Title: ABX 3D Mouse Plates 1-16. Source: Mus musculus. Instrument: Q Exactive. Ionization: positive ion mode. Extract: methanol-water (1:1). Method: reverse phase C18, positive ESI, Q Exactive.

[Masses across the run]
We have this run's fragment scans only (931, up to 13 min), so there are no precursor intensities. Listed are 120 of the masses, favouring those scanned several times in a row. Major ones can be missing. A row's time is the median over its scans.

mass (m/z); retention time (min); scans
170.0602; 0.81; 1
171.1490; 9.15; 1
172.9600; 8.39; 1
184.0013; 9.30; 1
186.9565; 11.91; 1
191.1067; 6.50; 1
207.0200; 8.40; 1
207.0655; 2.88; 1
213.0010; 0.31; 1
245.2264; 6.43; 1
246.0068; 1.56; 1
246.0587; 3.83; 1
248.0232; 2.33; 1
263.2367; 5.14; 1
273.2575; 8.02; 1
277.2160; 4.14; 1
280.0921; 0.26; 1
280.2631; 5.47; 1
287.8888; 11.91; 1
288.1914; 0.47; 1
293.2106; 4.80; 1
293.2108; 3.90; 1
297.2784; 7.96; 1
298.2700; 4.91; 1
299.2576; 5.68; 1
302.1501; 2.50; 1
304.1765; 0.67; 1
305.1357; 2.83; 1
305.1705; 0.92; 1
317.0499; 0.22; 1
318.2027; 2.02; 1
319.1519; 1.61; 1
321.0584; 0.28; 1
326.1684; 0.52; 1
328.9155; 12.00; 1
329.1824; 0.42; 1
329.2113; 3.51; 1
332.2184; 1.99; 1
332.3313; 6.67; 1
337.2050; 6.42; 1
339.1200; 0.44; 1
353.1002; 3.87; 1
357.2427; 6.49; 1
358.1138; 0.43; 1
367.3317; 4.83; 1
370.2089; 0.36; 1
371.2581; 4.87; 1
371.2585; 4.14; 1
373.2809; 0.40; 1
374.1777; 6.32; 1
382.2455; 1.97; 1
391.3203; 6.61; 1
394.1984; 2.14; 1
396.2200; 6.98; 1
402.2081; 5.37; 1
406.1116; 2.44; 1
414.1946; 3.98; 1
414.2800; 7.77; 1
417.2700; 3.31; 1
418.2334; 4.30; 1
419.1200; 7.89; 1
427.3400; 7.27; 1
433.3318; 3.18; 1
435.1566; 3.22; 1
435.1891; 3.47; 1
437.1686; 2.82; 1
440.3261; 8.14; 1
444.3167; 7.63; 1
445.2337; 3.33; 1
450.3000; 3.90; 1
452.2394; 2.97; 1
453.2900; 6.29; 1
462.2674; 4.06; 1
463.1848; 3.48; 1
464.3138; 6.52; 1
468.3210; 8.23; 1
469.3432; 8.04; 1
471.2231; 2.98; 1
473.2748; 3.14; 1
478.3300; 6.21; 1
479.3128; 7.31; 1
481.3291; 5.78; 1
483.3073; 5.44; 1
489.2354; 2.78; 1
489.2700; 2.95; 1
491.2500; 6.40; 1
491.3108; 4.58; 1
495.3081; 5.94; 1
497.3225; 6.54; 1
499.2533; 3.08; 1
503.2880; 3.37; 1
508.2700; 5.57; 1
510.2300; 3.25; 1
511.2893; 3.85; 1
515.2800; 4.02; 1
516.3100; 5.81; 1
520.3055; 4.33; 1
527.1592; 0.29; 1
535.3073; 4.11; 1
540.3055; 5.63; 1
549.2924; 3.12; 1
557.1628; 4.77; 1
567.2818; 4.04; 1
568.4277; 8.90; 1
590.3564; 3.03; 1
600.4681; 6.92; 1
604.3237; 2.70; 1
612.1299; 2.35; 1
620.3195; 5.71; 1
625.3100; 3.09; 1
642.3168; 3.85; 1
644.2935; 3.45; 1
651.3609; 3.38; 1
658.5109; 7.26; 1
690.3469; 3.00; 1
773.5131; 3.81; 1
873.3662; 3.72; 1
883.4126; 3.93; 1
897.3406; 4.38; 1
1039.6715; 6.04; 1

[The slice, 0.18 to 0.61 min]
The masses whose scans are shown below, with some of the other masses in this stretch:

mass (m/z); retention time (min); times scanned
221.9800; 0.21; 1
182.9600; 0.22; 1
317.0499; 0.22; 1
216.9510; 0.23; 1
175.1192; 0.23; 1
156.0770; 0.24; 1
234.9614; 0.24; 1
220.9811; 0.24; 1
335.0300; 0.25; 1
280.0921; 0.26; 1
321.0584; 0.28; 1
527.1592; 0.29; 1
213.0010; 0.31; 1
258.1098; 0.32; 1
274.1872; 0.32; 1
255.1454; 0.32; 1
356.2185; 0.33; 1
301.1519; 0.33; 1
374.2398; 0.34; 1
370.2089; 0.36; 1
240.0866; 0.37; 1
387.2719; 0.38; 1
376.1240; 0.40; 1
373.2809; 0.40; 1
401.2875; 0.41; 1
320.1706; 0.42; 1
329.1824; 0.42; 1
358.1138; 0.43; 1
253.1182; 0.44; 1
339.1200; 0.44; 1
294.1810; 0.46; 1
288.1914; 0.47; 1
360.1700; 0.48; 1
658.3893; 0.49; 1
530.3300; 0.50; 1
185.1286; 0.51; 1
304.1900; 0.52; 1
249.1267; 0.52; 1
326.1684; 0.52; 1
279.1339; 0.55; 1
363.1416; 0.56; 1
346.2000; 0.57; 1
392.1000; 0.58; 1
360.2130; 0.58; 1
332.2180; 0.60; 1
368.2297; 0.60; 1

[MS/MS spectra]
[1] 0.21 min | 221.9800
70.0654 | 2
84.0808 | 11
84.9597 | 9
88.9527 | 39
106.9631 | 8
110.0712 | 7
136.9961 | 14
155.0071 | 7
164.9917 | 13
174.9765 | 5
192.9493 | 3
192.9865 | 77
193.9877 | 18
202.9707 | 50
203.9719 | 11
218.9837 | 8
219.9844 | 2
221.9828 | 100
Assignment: Reads as inorganic or metal-containing ion.

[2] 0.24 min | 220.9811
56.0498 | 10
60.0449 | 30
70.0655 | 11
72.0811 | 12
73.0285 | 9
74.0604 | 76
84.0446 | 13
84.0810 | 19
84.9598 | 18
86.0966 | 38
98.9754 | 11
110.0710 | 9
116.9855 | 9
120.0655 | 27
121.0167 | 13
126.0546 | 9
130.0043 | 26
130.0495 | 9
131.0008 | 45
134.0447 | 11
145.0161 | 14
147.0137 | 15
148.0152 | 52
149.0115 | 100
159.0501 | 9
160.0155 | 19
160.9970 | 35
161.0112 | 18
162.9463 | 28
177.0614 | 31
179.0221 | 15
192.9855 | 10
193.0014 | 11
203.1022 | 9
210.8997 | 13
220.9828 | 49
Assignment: Precursor loses CO to 192.9855.

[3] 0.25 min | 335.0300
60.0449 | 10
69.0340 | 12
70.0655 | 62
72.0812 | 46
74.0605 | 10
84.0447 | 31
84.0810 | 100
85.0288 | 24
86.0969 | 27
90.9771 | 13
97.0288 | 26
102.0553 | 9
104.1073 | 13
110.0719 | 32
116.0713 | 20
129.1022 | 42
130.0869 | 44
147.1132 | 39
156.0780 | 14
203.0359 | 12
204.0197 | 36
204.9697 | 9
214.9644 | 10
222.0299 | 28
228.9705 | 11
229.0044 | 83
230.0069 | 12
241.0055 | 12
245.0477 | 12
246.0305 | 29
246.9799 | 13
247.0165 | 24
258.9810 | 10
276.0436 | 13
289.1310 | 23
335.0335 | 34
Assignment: Small ions: 130.0869 C6H12NO2+, 129.1022 C6H13N2O+, 116.0713 C5H10NO2+, 104.1073 C5H14NO+, 102.0553 C4H8NO2+, 97.0288 C5H5O2+, 86.0969 C5H12N+, 85.0288 C4H5O2+, 84.0810 C5H10N+, 84.0447 C4H6NO+, 74.0605 C3H8NO+, 72.0812 C4H10N+, 70.0655 C4H8N+, 69.0340 C4H5O+, 60.0449 C2H6NO+.

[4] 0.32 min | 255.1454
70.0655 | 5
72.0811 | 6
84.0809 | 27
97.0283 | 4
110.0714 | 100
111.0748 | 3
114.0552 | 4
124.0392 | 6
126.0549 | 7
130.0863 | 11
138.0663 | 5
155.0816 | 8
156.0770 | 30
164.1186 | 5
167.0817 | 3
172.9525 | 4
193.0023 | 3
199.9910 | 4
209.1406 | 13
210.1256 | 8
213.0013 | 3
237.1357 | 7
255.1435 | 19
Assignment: C11H18N4O3, [M+H]+: histidyl-dl-valine or an isomer (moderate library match). CC(C)C(NC(=O)C(N)Cc1cnc[nH]1)C(=O)O.
Peaks: 255.1435 = C11H19N4O3+ (precursor); 237.1357 = C11H17N4O2+ (loss of H2O); 209.1406 = C10H17N4O+ (loss of CH2O2); 164.1186 = C9H14N3+ (loss of C2H5NO3); 156.0770 = C6H10N3O2+ (loss of C5H9NO); 138.0663 = C6H8N3O+; 130.0863 = C6H12NO2+; 110.0714 = C5H8N3+; 84.0809 = C5H10N+; 72.0811 = C4H10N+; 70.0655 = C4H8N+

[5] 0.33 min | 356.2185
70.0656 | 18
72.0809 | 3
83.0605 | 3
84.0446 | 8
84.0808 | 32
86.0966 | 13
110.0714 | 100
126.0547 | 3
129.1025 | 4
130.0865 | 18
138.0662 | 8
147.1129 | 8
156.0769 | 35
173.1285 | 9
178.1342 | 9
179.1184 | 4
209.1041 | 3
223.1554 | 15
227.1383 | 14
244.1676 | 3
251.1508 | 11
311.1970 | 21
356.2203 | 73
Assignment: Best ion formula, uncertain: C17H30N3O5+. Another ion of the same compound would help confirm this.
Peaks: 356.2203 = C17H30N3O5+ (precursor); 311.1970 = C16H27N2O4+ (loss of CH3NO); 178.1342 = C10H16N3+; 173.1285 = C8H17N2O2+; 156.0769 = C6H10N3O2+; 147.1129 = C6H15N2O2+; 138.0662 = C6H8N3O+; 130.0865 = C6H12NO2+; 110.0714 = C5H8N3+; 86.0966 = C5H12N+; 84.0808 = C5H10N+; 84.0446 = C4H6NO+; 70.0656 = C4H8N+

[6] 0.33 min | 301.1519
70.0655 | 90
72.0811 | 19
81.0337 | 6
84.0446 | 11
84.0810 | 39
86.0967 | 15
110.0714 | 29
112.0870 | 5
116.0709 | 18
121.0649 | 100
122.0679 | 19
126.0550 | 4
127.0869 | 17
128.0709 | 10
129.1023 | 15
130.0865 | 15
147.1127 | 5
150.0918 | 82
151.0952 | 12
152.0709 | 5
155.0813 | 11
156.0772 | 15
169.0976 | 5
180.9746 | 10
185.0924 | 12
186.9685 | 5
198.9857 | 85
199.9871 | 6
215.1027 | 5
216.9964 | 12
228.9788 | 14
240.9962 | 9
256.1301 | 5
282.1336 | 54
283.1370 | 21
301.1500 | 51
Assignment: C12H21N4O5+; most likely C12H20N4O5 as [M+H]+. No structure assigned. This scan alone may not settle the call.
Peaks: 301.1500 = C12H21N4O5+ (precursor); 282.1336 = C12H18N4O4+•; 256.1301 = C11H18N3O4+ (loss of CH3NO); 215.1027 = C9H15N2O4+ (loss of C3H6N2O); 185.0924 = C8H13N2O3+; 169.0976 = C8H13N2O2+; 156.0772 = C6H10N3O2+; 155.0813 = C7H11N2O2+; 152.0709 = C8H10NO2+; 150.0918 = C9H12NO+; 147.1127 = C6H15N2O2+; 130.0865 = C6H12NO2+; 129.1023 = C6H13N2O+; 128.0709 = C6H10NO2+; 127.0869 = C6H11N2O+; 126.0550 = C6H8NO2+; 121.0649 = C8H9O+; 116.0709 = C5H10NO2+; 112.0870 = C5H10N3+; 110.0714 = C5H8N3+; 86.0967 = C5H12N+; 84.0810 = C5H10N+; 84.0446 = C4H6NO+; 81.0337 = C5H5O+; 72.0811 = C4H10N+; 70.0655 = C4H8N+

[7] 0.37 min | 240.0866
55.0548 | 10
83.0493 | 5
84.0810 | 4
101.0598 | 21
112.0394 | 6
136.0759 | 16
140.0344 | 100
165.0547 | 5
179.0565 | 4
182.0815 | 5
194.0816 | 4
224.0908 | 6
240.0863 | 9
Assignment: C11H14NO5+; most likely C11H13NO5 as [M+H]+. No structure assigned. Likely class: Pyridines and derivatives.
Peaks: 240.0863 = C11H14NO5+ (precursor); 194.0816 = C10H12NO3+ (loss of CH2O2); 182.0815 = C9H12NO3+ (loss of C2H2O2); 165.0547 = C9H9O3+ (loss of C2H5NO2); 140.0344 = C6H6NO3+; 136.0759 = C8H10NO+; 112.0394 = C5H6NO2+; 101.0598 = C5H9O2+; 84.0810 = C5H10N+; 83.0493 = C5H7O+; 55.0548 = C4H7+

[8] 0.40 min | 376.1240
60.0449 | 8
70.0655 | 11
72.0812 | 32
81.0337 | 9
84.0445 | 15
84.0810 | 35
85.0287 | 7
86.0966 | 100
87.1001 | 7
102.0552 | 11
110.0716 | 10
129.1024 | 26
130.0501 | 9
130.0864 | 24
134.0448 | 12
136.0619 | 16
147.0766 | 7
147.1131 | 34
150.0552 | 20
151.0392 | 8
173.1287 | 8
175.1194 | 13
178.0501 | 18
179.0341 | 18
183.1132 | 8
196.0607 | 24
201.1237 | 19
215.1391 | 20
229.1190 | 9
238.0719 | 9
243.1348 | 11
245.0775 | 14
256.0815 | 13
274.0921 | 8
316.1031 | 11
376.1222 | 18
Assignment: Composition C15H22NO10+; not identified further.
Chance of each structure: 7% CC(=O)NC1C(O)CC(O)(C(=O)O)OC1C(OC(C)=O)C(O)COC(C)=O as [M+H-H2O]+; 3% CC(=O)NC1C(OC(C)=O)CC2(O)OC1C(C(O)COC(C)=O)OC2=O as [M+H]+; 90% other
Peaks: 376.1222 = C15H22NO10+ (precursor); 316.1031 = C13H18NO8+ (loss of C2H4O2); 274.0921 = C11H16NO7+; 256.0815 = C11H14NO6+; 238.0719 = C11H12NO5+; 196.0607 = C9H10NO4+; 179.0341 = C9H7O4+; 178.0501 = C9H8NO3+; 151.0392 = C8H7O3+; 150.0552 = C8H8NO2+; 134.0448 = C4H8NO4+; 130.0864 = C6H12NO2+; 130.0501 = C5H8NO3+; 102.0552 = C4H8NO2+; 86.0966 = C5H12N+; 85.0287 = C4H5O2+; 84.0810 = C5H10N+; 84.0445 = C4H6NO+; 81.0337 = C5H5O+; 72.0812 = C4H10N+; 70.0655 = C4H8N+; 60.0449 = C2H6NO+

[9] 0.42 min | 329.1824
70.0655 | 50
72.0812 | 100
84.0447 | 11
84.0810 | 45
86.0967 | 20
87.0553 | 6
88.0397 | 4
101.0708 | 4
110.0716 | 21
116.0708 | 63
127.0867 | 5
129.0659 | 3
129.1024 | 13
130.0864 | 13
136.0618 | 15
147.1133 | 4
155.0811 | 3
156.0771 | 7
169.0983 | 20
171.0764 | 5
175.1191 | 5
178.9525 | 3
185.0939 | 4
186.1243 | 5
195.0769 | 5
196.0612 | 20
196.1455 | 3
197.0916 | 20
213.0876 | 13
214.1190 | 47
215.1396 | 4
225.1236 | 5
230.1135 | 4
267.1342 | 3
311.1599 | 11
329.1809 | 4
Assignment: Tentatively Val-Asn-Pro, CC(C)C(N)C(=O)NC(CC(N)=O)C(=O)N1CCCC1C(=O)O or a related isomer (C14H24N4O5, [M+H]+).
Peaks: 329.1809 = C14H25N4O5+ (precursor); 225.1236 = C11H17N2O3+; 214.1190 = C9H16N3O3+; 213.0876 = C9H13N2O4+; 197.0916 = C9H13N2O3+; 196.0612 = C9H10NO4+; 195.0769 = C9H11N2O3+; 186.1243 = C8H16N3O2+; 175.1191 = C6H15N4O2+; 171.0764 = C7H11N2O3+; 169.0983 = C8H13N2O2+; 156.0771 = C6H10N3O2+; 130.0864 = C6H12NO2+; 129.1024 = C6H13N2O+; 127.0867 = C6H11N2O+; 116.0708 = C5H10NO2+; 110.0716 = C5H8N3+; 87.0553 = C3H7N2O+; 86.0967 = C5H12N+; 84.0810 = C5H10N+; 84.0447 = C4H6NO+; 72.0812 = C4H10N+; 70.0655 = C4H8N+

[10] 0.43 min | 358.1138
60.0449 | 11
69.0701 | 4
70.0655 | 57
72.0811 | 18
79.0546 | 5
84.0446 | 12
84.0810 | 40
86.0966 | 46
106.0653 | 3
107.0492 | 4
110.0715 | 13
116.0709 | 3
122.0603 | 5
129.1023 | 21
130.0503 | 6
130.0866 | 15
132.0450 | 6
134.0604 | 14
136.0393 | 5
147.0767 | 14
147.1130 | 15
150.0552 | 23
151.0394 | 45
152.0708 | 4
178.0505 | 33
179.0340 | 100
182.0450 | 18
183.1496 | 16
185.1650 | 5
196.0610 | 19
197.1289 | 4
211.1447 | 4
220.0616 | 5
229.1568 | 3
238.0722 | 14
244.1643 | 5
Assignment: Best ion formula, uncertain: C15H20NO9+. This scan alone may not settle the call.
Peaks: 238.0722 = C11H12NO5+; 220.0616 = C11H10NO4+; 196.0610 = C9H10NO4+; 182.0450 = C8H8NO4+; 179.0340 = C9H7O4+; 178.0505 = C9H8NO3+; 152.0708 = C8H10NO2+; 151.0394 = C8H7O3+; 150.0552 = C8H8NO2+; 136.0393 = C7H6NO2+; 134.0604 = C8H8NO+; 132.0450 = C8H6NO+; 130.0866 = C6H12NO2+; 130.0503 = C5H8NO3+; 122.0603 = C7H8NO+; 86.0966 = C5H12N+; 84.0810 = C5H10N+; 84.0446 = C4H6NO+; 79.0546 = C6H7+; 72.0811 = C4H10N+; 70.0655 = C4H8N+; 60.0449 = C2H6NO+

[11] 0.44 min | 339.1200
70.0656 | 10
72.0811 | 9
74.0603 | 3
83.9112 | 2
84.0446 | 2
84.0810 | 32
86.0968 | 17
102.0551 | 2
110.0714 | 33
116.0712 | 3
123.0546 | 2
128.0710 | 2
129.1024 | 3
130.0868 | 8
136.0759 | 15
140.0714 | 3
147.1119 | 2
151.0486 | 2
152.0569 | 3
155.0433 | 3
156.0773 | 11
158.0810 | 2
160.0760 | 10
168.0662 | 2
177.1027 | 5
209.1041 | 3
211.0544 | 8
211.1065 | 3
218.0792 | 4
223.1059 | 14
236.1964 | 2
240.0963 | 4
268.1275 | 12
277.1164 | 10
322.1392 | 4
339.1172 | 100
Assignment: Small ions: 168.0662 C8H10NO3+, 140.0714 C7H10NO2+, 136.0759 C8H10NO+, 130.0868 C6H12NO2+, 129.1024 C6H13N2O+, 128.0710 C6H10NO2+, 116.0712 C5H10NO2+, 110.0714 C5H8N3+, 102.0551 C4H8NO2+, 86.0968 C5H12N+, 84.0810 C5H10N+, 84.0446 C4H6NO+, 74.0603 C3H8NO+, 72.0811 C4H10N+, 70.0656 C4H8N+. Ranked ion formulas (unconfirmed): C16H15N6O3+, score 0.12.

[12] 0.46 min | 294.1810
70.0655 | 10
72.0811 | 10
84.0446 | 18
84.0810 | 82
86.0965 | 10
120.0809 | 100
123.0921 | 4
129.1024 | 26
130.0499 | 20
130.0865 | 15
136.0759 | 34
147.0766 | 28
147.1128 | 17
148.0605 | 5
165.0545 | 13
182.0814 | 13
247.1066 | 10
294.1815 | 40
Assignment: C15H24N3O3+; most likely C15H23N3O3 as [M+H]+. No structure assigned.
Chance of each structure for C15H23N3O3 [M+H]+: 39% phenylalanyllysine, NCCCCC(NC(=O)C(N)Cc1ccccc1)C(=O)O; 25% Lysylphenylalanine, NCCCCC(N)C(=O)NC(Cc1ccccc1)C(=O)O; 3% NC(CCCCNC(=O)C(N)Cc1ccccc1)C(=O)O; 33% other
Peaks: 294.1815 = C15H24N3O3+ (precursor); 182.0814 = C9H12NO3+; 165.0545 = C9H9O3+; 147.1128 = C6H15N2O2+; 147.0766 = C5H11N2O3+; 136.0759 = C8H10NO+; 130.0865 = C6H12NO2+; 130.0499 = C5H8NO3+; 129.1024 = C6H13N2O+; 123.0921 = C7H11N2+; 120.0809 = C8H10N+; 86.0965 = C5H12N+; 84.0810 = C5H10N+; 84.0446 = C4H6NO+; 72.0811 = C4H10N+; 70.0655 = C4H8N+

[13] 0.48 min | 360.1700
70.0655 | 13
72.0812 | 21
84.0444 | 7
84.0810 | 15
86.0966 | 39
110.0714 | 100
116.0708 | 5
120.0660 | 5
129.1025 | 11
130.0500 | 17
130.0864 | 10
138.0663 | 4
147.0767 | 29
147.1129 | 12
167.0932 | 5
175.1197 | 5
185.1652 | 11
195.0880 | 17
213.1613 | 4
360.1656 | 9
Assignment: Small ions: 167.0932 C7H11N4O+, 147.1129 C6H15N2O2+, 147.0767 C5H11N2O3+, 130.0864 C6H12NO2+, 130.0500 C5H8NO3+, 129.1025 C6H13N2O+, 110.0714 C5H8N3+, 86.0966 C5H12N+, 84.0810 C5H10N+, 84.0444 C4H6NO+, 72.0812 C4H10N+, 70.0655 C4H8N+. Ranked ion formulas (unconfirmed): C14H26N5O4S+, score 0.20.

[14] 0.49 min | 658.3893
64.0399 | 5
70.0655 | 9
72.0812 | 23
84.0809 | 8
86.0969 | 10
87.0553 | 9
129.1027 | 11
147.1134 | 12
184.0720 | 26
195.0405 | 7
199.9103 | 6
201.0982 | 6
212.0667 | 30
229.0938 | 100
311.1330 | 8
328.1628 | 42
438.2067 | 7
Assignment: C28H52N9O9+; most likely C28H51N9O9 as [M+H]+. No structure assigned. This scan alone may not settle the call.
Peaks: 438.2067 = C13H28N9O8+; 229.0938 = C8H13N4O4+; 212.0667 = C8H10N3O4+; 201.0982 = C7H13N4O3+; 195.0405 = C8H7N2O4+; 147.1134 = C6H15N2O2+; 129.1027 = C6H13N2O+; 87.0553 = C3H7N2O+; 86.0969 = C5H12N+; 84.0809 = C5H10N+; 72.0812 = C4H10N+; 70.0655 = C4H8N+; 64.0399 = CH6NO2+

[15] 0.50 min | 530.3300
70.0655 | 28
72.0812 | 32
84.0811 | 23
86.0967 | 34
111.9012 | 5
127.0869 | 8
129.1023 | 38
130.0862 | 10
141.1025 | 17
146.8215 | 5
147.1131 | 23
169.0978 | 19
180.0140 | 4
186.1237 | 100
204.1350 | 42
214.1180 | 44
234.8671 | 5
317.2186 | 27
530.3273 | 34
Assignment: C23H44N7O7+; most likely C23H43N7O7 as [M+H]+. No structure assigned.
Peaks: 530.3273 = C23H44N7O7+ (precursor); 317.2186 = C14H29N4O4+; 204.1350 = C8H18N3O3+; 186.1237 = C8H16N3O2+; 180.0140 = C4H6NO7+; 169.0978 = C8H13N2O2+; 147.1131 = C6H15N2O2+; 141.1025 = C7H13N2O+; 130.0862 = C6H12NO2+; 129.1023 = C6H13N2O+; 127.0869 = C6H11N2O+; 86.0967 = C5H12N+; 84.0811 = C5H10N+; 72.0812 = C4H10N+; 70.0655 = C4H8N+

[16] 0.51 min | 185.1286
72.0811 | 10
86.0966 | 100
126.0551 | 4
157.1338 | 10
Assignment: Composition C9H17N2O2+; not identified further.
Peaks: 157.1338 = C8H17N2O+ (loss of CO); 126.0551 = C6H8NO2+ (loss of C3H9N); 86.0966 = C5H12N+ (loss of C4H5NO2); 72.0811 = C4H10N+

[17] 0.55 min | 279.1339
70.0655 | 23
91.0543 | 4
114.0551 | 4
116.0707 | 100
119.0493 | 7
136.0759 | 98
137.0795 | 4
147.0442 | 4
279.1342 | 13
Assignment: C14H18N2O4, seen as [M+H]+. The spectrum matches tyrosyl-proline, NC(Cc1ccc(O)cc1)C(=O)N1CCCC1C(=O)O (MSI level 2).
Peaks: 279.1342 = C14H19N2O4+ (precursor); 147.0442 = C9H7O2+; 136.0759 = C8H10NO+ tyrosine immonium; 119.0493 = C8H7O+; 116.0707 = C5H10NO2+ from *N1CCCC1C(=O)O; 114.0551 = C5H8NO2+ from *N1CCCC1C(=O)O; 91.0543 = C7H7+ benzyl/tropylium; 70.0655 = C4H8N+ pyrrolinium (proline/pyrrolidine immonium)

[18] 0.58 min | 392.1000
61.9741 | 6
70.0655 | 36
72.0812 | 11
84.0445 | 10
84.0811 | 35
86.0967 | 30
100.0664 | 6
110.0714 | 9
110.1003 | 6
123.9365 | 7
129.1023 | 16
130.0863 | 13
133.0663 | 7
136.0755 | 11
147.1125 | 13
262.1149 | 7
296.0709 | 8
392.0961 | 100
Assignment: Small ions: 147.1125 C6H15N2O2+, 130.0863 C6H12NO2+, 129.1023 C6H13N2O+, 110.0714 C5H8N3+, 86.0967 C5H12N+, 84.0811 C5H10N+, 84.0445 C4H6NO+, 72.0812 C4H10N+, 70.0655 C4H8N+.

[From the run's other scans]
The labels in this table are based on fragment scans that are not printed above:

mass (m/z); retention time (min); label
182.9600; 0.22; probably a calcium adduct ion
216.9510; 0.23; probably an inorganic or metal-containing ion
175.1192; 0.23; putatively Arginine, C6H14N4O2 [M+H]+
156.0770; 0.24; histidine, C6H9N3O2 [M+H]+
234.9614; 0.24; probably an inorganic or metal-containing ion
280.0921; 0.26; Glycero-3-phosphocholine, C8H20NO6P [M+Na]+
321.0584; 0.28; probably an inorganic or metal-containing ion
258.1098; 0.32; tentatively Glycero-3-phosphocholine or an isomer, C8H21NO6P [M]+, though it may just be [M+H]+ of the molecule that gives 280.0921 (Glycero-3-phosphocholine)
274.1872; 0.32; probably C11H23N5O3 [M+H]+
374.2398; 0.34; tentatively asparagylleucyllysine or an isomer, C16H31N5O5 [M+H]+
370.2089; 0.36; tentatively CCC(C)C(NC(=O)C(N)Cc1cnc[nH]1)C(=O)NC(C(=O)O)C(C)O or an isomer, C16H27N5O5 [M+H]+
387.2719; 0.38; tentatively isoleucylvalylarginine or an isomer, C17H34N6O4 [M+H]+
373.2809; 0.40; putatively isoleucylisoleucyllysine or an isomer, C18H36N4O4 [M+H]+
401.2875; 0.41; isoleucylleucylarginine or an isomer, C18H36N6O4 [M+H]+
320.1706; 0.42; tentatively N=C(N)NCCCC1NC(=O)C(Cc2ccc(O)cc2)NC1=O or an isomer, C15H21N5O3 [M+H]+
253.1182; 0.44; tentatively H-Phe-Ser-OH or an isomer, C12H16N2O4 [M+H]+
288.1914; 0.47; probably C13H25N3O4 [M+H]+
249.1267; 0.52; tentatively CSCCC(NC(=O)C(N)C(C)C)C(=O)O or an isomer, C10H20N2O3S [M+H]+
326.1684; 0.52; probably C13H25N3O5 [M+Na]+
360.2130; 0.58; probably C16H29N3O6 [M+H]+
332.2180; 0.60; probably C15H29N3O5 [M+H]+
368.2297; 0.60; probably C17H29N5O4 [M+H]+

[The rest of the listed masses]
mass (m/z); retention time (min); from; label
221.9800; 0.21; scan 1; probably an inorganic or metal-containing ion
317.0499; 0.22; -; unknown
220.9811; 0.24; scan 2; unknown
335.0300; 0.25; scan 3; unknown
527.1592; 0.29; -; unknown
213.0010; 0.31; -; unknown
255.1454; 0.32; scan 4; tentatively histidyl-dl-valine or an isomer, C11H18N4O3 [M+H]+
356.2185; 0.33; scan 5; tentatively C17H30N3O5+
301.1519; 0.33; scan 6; probably C12H20N4O5 [M+H]+
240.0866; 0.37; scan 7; probably C11H13NO5 [M+H]+
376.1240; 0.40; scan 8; C15H22NO10+
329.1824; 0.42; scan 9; tentatively Val-Asn-Pro or an isomer, C14H24N4O5 [M+H]+
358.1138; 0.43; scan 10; tentatively C15H20NO9+
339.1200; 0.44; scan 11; unknown
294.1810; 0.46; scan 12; probably C15H23N3O3 [M+H]+
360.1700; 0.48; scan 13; unknown
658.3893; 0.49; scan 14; probably C28H51N9O9 [M+H]+
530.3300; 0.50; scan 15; probably C23H43N7O7 [M+H]+
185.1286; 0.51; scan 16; C9H17N2O2+
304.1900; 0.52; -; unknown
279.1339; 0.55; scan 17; putatively tyrosyl-proline, C14H18N2O4 [M+H]+
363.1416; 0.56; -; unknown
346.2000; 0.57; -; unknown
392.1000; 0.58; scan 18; unknown